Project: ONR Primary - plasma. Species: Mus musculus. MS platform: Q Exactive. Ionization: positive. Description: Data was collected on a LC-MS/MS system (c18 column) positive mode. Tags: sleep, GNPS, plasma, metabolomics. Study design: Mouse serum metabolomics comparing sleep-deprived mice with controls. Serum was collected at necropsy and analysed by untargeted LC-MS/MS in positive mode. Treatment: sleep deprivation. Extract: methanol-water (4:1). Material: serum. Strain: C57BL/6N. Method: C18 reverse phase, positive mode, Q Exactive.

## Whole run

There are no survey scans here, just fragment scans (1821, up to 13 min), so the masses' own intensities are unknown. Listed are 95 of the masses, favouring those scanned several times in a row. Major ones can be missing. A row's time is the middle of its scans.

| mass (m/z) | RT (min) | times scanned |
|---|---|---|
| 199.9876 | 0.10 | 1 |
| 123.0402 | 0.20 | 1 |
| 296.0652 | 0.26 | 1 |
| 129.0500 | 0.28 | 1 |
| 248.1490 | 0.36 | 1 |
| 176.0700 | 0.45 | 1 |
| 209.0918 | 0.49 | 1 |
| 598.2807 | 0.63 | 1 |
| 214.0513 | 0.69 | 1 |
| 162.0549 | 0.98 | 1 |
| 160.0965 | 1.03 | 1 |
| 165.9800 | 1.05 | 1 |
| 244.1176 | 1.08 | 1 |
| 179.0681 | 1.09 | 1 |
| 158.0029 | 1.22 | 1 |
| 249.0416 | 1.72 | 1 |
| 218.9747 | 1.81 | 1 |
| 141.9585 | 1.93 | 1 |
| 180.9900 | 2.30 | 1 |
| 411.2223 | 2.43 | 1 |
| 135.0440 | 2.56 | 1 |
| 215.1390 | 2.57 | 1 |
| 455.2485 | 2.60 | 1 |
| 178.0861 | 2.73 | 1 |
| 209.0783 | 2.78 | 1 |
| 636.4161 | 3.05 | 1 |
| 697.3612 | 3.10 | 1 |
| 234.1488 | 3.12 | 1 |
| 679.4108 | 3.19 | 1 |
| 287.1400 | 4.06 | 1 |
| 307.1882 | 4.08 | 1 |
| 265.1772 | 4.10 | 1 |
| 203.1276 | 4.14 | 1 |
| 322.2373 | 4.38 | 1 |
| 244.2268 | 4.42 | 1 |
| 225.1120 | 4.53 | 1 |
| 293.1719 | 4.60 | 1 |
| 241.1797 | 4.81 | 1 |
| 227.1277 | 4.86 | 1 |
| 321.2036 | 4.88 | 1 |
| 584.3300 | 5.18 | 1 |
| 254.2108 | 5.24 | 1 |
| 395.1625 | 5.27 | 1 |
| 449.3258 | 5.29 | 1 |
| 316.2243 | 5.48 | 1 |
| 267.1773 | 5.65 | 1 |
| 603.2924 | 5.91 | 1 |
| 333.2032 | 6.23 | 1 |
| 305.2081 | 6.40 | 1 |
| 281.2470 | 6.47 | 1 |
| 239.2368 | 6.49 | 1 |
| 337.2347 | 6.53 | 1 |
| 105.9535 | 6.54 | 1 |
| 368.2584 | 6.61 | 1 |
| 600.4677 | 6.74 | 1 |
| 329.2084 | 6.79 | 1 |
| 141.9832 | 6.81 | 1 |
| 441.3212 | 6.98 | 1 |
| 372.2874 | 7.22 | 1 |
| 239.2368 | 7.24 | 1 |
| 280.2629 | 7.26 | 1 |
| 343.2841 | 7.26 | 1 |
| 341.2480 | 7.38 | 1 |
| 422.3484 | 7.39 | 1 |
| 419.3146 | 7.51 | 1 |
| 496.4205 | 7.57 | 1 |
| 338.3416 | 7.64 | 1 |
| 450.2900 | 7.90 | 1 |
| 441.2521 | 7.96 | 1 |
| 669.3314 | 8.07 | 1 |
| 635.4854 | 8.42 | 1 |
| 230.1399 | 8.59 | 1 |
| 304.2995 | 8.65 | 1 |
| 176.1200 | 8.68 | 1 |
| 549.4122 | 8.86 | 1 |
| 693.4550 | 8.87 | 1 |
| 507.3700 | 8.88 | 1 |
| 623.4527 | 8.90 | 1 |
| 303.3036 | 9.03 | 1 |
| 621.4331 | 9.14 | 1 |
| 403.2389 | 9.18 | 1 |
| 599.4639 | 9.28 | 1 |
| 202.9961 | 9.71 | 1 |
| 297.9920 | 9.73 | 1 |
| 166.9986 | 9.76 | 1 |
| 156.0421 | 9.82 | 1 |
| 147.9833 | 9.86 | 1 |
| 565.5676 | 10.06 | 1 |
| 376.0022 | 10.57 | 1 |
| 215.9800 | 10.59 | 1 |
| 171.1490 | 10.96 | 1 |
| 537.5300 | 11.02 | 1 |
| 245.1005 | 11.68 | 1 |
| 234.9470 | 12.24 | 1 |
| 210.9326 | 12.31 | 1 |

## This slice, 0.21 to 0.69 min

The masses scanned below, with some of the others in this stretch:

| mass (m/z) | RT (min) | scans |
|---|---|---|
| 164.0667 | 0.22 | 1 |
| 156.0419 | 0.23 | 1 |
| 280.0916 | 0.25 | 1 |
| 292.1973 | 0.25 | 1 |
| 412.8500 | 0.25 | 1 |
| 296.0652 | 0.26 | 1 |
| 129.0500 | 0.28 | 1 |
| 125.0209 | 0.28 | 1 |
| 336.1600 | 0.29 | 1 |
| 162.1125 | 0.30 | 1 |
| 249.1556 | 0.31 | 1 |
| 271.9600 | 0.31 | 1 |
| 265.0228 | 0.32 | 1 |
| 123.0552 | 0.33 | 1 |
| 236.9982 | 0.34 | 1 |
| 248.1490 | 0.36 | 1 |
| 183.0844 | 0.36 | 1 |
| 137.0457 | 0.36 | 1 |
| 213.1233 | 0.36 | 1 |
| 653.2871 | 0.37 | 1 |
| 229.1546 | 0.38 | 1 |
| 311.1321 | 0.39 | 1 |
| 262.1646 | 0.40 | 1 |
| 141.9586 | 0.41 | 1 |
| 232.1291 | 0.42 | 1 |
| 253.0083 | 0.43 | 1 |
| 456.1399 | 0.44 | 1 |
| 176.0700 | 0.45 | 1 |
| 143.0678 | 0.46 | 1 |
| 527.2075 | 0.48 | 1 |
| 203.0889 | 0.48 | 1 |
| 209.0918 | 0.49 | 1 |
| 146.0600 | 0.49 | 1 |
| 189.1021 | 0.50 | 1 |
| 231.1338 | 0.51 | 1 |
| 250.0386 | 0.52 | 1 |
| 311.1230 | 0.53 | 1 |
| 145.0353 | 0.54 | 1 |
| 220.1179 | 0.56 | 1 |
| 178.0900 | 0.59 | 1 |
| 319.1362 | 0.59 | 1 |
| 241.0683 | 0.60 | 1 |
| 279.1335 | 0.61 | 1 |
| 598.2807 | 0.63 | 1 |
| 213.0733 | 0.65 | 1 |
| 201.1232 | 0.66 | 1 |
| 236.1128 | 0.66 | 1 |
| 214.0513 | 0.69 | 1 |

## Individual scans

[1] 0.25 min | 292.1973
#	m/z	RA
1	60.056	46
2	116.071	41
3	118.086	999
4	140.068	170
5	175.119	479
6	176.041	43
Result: No confident match or formula.

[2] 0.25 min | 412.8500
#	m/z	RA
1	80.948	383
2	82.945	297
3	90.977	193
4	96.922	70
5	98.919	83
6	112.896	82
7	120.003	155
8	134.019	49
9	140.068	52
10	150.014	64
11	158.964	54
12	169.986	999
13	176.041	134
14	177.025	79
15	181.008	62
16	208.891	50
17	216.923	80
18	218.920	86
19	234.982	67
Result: Likely inorganic or metal-containing ion. (p = 0.80)

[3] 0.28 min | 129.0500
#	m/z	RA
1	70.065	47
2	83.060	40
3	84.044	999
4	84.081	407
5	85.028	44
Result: No confident match or formula.

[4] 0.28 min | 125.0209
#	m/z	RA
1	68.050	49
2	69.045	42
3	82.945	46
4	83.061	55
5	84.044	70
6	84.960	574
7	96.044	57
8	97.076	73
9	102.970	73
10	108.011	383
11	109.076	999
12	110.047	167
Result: The ion is C4H6NaO3+. May be an in-source fragment. Much of the strong signal is not assigned to this ion.

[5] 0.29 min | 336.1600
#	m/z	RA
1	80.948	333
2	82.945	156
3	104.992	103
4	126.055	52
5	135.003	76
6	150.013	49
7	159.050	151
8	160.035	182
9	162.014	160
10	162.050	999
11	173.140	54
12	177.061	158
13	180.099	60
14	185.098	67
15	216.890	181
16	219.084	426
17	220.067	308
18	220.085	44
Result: Low-mass fragments fit 126.055 C6H8NO2+.

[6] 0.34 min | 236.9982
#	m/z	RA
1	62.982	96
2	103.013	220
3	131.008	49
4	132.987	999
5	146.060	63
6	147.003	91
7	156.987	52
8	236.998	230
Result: Likely inorganic or metal-containing ion. (p = 0.80)

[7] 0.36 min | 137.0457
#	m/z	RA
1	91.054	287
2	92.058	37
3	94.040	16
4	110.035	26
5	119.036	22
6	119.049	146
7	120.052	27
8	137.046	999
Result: The ion is C5H5N4O+.

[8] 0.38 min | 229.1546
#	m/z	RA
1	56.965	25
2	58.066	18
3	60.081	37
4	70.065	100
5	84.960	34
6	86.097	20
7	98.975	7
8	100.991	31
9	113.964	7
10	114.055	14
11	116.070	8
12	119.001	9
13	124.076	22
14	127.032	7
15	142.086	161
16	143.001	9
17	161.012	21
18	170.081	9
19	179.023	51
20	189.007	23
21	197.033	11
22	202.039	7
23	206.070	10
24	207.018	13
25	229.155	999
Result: Tentative composition C11H21N2O3+. (p = 0.90). Likely class: Carboxylic acids and derivatives.
Assigned peaks: 229.155 = C11H21N2O3+ precursor | 170.081 = C8H12NO3+ (loss of C3H9N) | 142.086 = C7H12NO2+ (loss of C4H9NO) | 124.076 = C7H10NO+ (loss of C4H11NO2) | 116.070 = C5H10NO2+ (loss of C6H11NO) | 114.055 = C5H8NO2+ (loss of C6H13NO) | 86.097 = C5H12N+ (loss of C6H9NO3) | 70.065 = C4H8N+ (loss of C7H13NO3) | 60.081 = C3H10N+ (loss of C8H11NO3) | 58.066 = C3H8N+ (loss of C8H13NO3)

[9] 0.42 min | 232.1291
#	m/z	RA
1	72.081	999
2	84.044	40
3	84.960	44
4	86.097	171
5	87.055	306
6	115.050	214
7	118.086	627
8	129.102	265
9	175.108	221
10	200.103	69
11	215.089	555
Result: [M+H]+ of C9H17N3O4; a weak lead is Gly-Gly-Val, CC(C)C(NC(=O)CNC(=O)CN)C(=O)O or something close to it. (p = 0.62).
Assigned peaks: 200.103 = C8H14N3O3+ (loss of CH4O) | 175.108 = C7H15N2O3+ (loss of C2H3NO) | 129.102 = C6H13N2O+ (loss of C3H5NO3) | 118.086 = C5H12NO2+ (loss of C4H6N2O2) | 115.050 = C4H7N2O2+ (loss of C5H11NO2) | 87.055 = C3H7N2O+ (loss of C6H11NO3) | 86.097 = C5H12N+ (loss of C4H6N2O4) | 84.044 = C4H6NO+ (loss of C5H12N2O3) | 72.081 = C4H10N+ (loss of C5H8N2O4)

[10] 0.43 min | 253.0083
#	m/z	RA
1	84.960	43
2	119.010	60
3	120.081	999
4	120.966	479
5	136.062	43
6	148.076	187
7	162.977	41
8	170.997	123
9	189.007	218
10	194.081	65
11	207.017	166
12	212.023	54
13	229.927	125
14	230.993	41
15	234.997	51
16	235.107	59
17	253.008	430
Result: Mass differences fit C5H8O4 to 120.966.

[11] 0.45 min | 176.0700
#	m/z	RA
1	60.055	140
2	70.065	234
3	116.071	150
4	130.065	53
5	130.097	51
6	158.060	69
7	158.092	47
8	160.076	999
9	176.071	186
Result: Tentative composition C10H10NO2+.

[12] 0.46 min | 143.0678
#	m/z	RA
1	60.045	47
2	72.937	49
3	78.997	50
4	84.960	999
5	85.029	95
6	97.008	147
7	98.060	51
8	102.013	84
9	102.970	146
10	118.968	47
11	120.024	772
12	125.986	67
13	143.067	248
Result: Low-mass fragments fit 98.060 C5H8NO+, 85.029 C4H5O2+.

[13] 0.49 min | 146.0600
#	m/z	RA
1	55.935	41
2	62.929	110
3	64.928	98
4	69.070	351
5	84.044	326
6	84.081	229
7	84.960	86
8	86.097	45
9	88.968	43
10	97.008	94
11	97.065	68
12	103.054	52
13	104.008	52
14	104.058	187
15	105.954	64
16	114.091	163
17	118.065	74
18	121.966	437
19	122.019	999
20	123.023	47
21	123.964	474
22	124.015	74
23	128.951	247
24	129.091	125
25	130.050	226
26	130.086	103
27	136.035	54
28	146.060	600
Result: The ion is C9H8NO+. May be an in-source fragment. Much of the strong signal is not assigned to this ion.

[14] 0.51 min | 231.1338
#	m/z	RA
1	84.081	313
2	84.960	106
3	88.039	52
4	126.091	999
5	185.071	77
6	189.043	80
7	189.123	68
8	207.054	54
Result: [M+H]+ of C10H18N2O4, probably N,N'-Diacetyl-lysine, CC(=O)NCCCCC(NC(C)=O)C(=O)O. (p = 0.76). Likely class: Carboxylic acids and derivatives.
Assigned peaks: 189.123 = C8H17N2O3+ (loss of C2H2O) | 126.091 = C7H12NO+ (loss of C3H7NO3) | 88.039 = C3H6NO2+ (loss of C7H13NO2) | 84.081 = C5H10N+ (loss of C5H9NO4)
Ranked candidates for C10H18N2O4 [M+H]+: N,N'-Diacetyl-lysine, CC(=O)NCCCCC(NC(C)=O)C(=O)O (76%) | none of these (24%)

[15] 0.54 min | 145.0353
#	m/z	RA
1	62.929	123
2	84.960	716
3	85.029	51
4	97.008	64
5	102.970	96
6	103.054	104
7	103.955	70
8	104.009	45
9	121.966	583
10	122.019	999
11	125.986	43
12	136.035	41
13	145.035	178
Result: Low-mass fragments fit 85.029 C4H5O2+.

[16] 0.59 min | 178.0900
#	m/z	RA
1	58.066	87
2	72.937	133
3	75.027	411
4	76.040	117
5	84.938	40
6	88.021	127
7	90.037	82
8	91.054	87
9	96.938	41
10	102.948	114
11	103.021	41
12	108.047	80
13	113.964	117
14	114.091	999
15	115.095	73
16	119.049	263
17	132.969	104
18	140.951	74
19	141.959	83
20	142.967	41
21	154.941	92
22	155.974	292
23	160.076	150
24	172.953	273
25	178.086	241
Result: Tentative composition C7H16NO2S+. (p = 0.69).
Assigned peaks: 114.091 = C6H12NO+ (loss of CH4OS) | 108.047 = C3H10NOS+ (loss of C4H6O) | 103.021 = C4H7OS+ (loss of C3H9NO) | 91.054 = C7H7+ | 90.037 = C3H8NS+ (loss of C4H8O2) | 88.021 = C3H6NS+ (loss of C4H10O2) | 76.040 = C2H6NO2+ (loss of C5H10S) | 75.027 = C3H7S+ (loss of C4H9NO2) | 58.066 = C3H8N+ (loss of C4H8O2S)

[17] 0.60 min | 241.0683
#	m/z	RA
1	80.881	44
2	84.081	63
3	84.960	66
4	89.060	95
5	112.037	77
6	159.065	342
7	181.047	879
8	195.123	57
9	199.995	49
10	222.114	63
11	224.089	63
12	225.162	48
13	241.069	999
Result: [M+Na]+ of C9H14O6; best candidate, uncertain: triacetin, CC(=O)OCC(COC(C)=O)OC(C)=O. (p = 0.66).
Assigned peaks: 241.069 = C9H14NaO6+ precursor | 181.047 = C7H10NaO4+ (loss of C2H4O2) | 159.065 = C7H11O4+ (loss of C2H3NaO2) | 89.060 = C4H9O2+ (loss of C5H5NaO4)
Ranked candidates for C9H14O6 [M+Na]+: triacetin, CC(=O)OCC(COC(C)=O)OC(C)=O (66%) | 1,1-diacetyloxypropan-2-yl acetate, CC(=O)OC(C)C(OC(C)=O)OC(C)=O (6%) | none of these (28%)

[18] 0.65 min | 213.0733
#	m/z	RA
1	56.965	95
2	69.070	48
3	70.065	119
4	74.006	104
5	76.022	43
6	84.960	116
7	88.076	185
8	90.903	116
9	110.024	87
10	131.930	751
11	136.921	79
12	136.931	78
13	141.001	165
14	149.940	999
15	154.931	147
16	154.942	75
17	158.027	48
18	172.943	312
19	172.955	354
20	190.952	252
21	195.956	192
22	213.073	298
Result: Low-mass fragments fit 70.065 C4H8N+.

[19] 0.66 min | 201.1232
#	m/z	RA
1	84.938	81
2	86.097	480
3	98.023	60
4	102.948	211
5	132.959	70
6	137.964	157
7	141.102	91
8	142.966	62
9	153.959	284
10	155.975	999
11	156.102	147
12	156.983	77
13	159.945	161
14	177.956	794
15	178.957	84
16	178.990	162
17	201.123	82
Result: Tentative composition C9H17N2O3+. This spectrum alone may not be enough to confirm it. Much of the strong signal is not assigned to this ion.

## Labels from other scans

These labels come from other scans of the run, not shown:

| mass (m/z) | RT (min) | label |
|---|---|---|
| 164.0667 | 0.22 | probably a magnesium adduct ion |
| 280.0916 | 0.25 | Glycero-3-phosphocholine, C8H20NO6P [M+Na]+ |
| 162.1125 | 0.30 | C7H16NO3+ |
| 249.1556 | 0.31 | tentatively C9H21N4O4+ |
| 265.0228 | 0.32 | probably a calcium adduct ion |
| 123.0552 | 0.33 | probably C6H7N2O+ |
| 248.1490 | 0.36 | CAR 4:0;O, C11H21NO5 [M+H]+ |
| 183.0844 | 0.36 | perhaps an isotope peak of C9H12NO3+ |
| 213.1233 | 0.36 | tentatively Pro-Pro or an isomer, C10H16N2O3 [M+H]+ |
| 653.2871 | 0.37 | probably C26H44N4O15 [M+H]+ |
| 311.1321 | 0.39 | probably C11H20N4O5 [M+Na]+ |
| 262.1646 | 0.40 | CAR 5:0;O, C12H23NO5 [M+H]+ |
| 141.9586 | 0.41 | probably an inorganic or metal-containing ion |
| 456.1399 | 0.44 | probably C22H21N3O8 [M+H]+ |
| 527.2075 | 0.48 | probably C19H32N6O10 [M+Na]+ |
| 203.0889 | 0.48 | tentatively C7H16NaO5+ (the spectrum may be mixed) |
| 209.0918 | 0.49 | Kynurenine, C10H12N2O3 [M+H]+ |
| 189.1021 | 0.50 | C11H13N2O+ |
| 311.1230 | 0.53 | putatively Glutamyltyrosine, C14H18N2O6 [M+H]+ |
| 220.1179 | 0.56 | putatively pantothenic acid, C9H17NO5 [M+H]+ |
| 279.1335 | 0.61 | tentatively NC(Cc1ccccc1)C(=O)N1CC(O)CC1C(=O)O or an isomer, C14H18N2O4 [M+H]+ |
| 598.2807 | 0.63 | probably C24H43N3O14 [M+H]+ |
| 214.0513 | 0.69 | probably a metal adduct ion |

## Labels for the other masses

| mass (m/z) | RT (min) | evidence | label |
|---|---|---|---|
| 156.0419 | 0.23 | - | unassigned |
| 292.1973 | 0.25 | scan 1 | unassigned |
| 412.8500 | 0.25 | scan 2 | probably an inorganic or metal-containing ion |
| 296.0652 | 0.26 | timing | probably [M+K]+ of the molecule that gives 280.0916 (Glycero-3-phosphocholine) |
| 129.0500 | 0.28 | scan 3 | unassigned |
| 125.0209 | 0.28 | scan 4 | probably C4H6NaO3+ (the spectrum may be mixed) |
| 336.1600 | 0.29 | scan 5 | unassigned |
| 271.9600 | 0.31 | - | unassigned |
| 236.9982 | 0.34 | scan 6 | probably an inorganic or metal-containing ion |
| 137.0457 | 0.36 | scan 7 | probably C5H5N4O+ |
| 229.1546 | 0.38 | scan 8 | tentatively C11H21N2O3+ |
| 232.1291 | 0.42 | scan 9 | tentatively Gly-Gly-Val or an isomer, C9H17N3O4 [M+H]+ |
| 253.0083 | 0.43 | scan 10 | unassigned |
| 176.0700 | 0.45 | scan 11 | tentatively C10H10NO2+ |
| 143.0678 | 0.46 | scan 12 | unassigned |
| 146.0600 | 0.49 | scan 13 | probably C9H8NO+ (the spectrum may be mixed) |
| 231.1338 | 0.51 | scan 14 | likely N,N'-Diacetyl-lysine, C10H18N2O4 [M+H]+ |
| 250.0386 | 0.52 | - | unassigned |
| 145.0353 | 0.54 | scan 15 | unassigned |
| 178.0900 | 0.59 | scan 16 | tentatively C7H16NO2S+ |
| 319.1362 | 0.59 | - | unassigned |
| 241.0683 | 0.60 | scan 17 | tentatively triacetin, C9H14O6 [M+Na]+ |
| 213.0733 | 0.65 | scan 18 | unassigned |
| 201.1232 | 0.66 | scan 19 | tentatively C9H17N2O3+ (the spectrum may be mixed) |
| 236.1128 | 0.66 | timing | probably [M+NH4]+ of the molecule that gives 241.0683 (tentatively triacetin) |

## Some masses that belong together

- At 0.25 min, 2 masses probably come from one molecule, Glycero-3-phosphocholine (C8H20NO6P): 280.0916 [M+Na]+ and 296.0652 [M+K]+.
- At 0.60 min, 2 masses probably come from one molecule, tentatively triacetin (C9H14O6): 241.0683 [M+Na]+ and 236.1128 [M+NH4]+.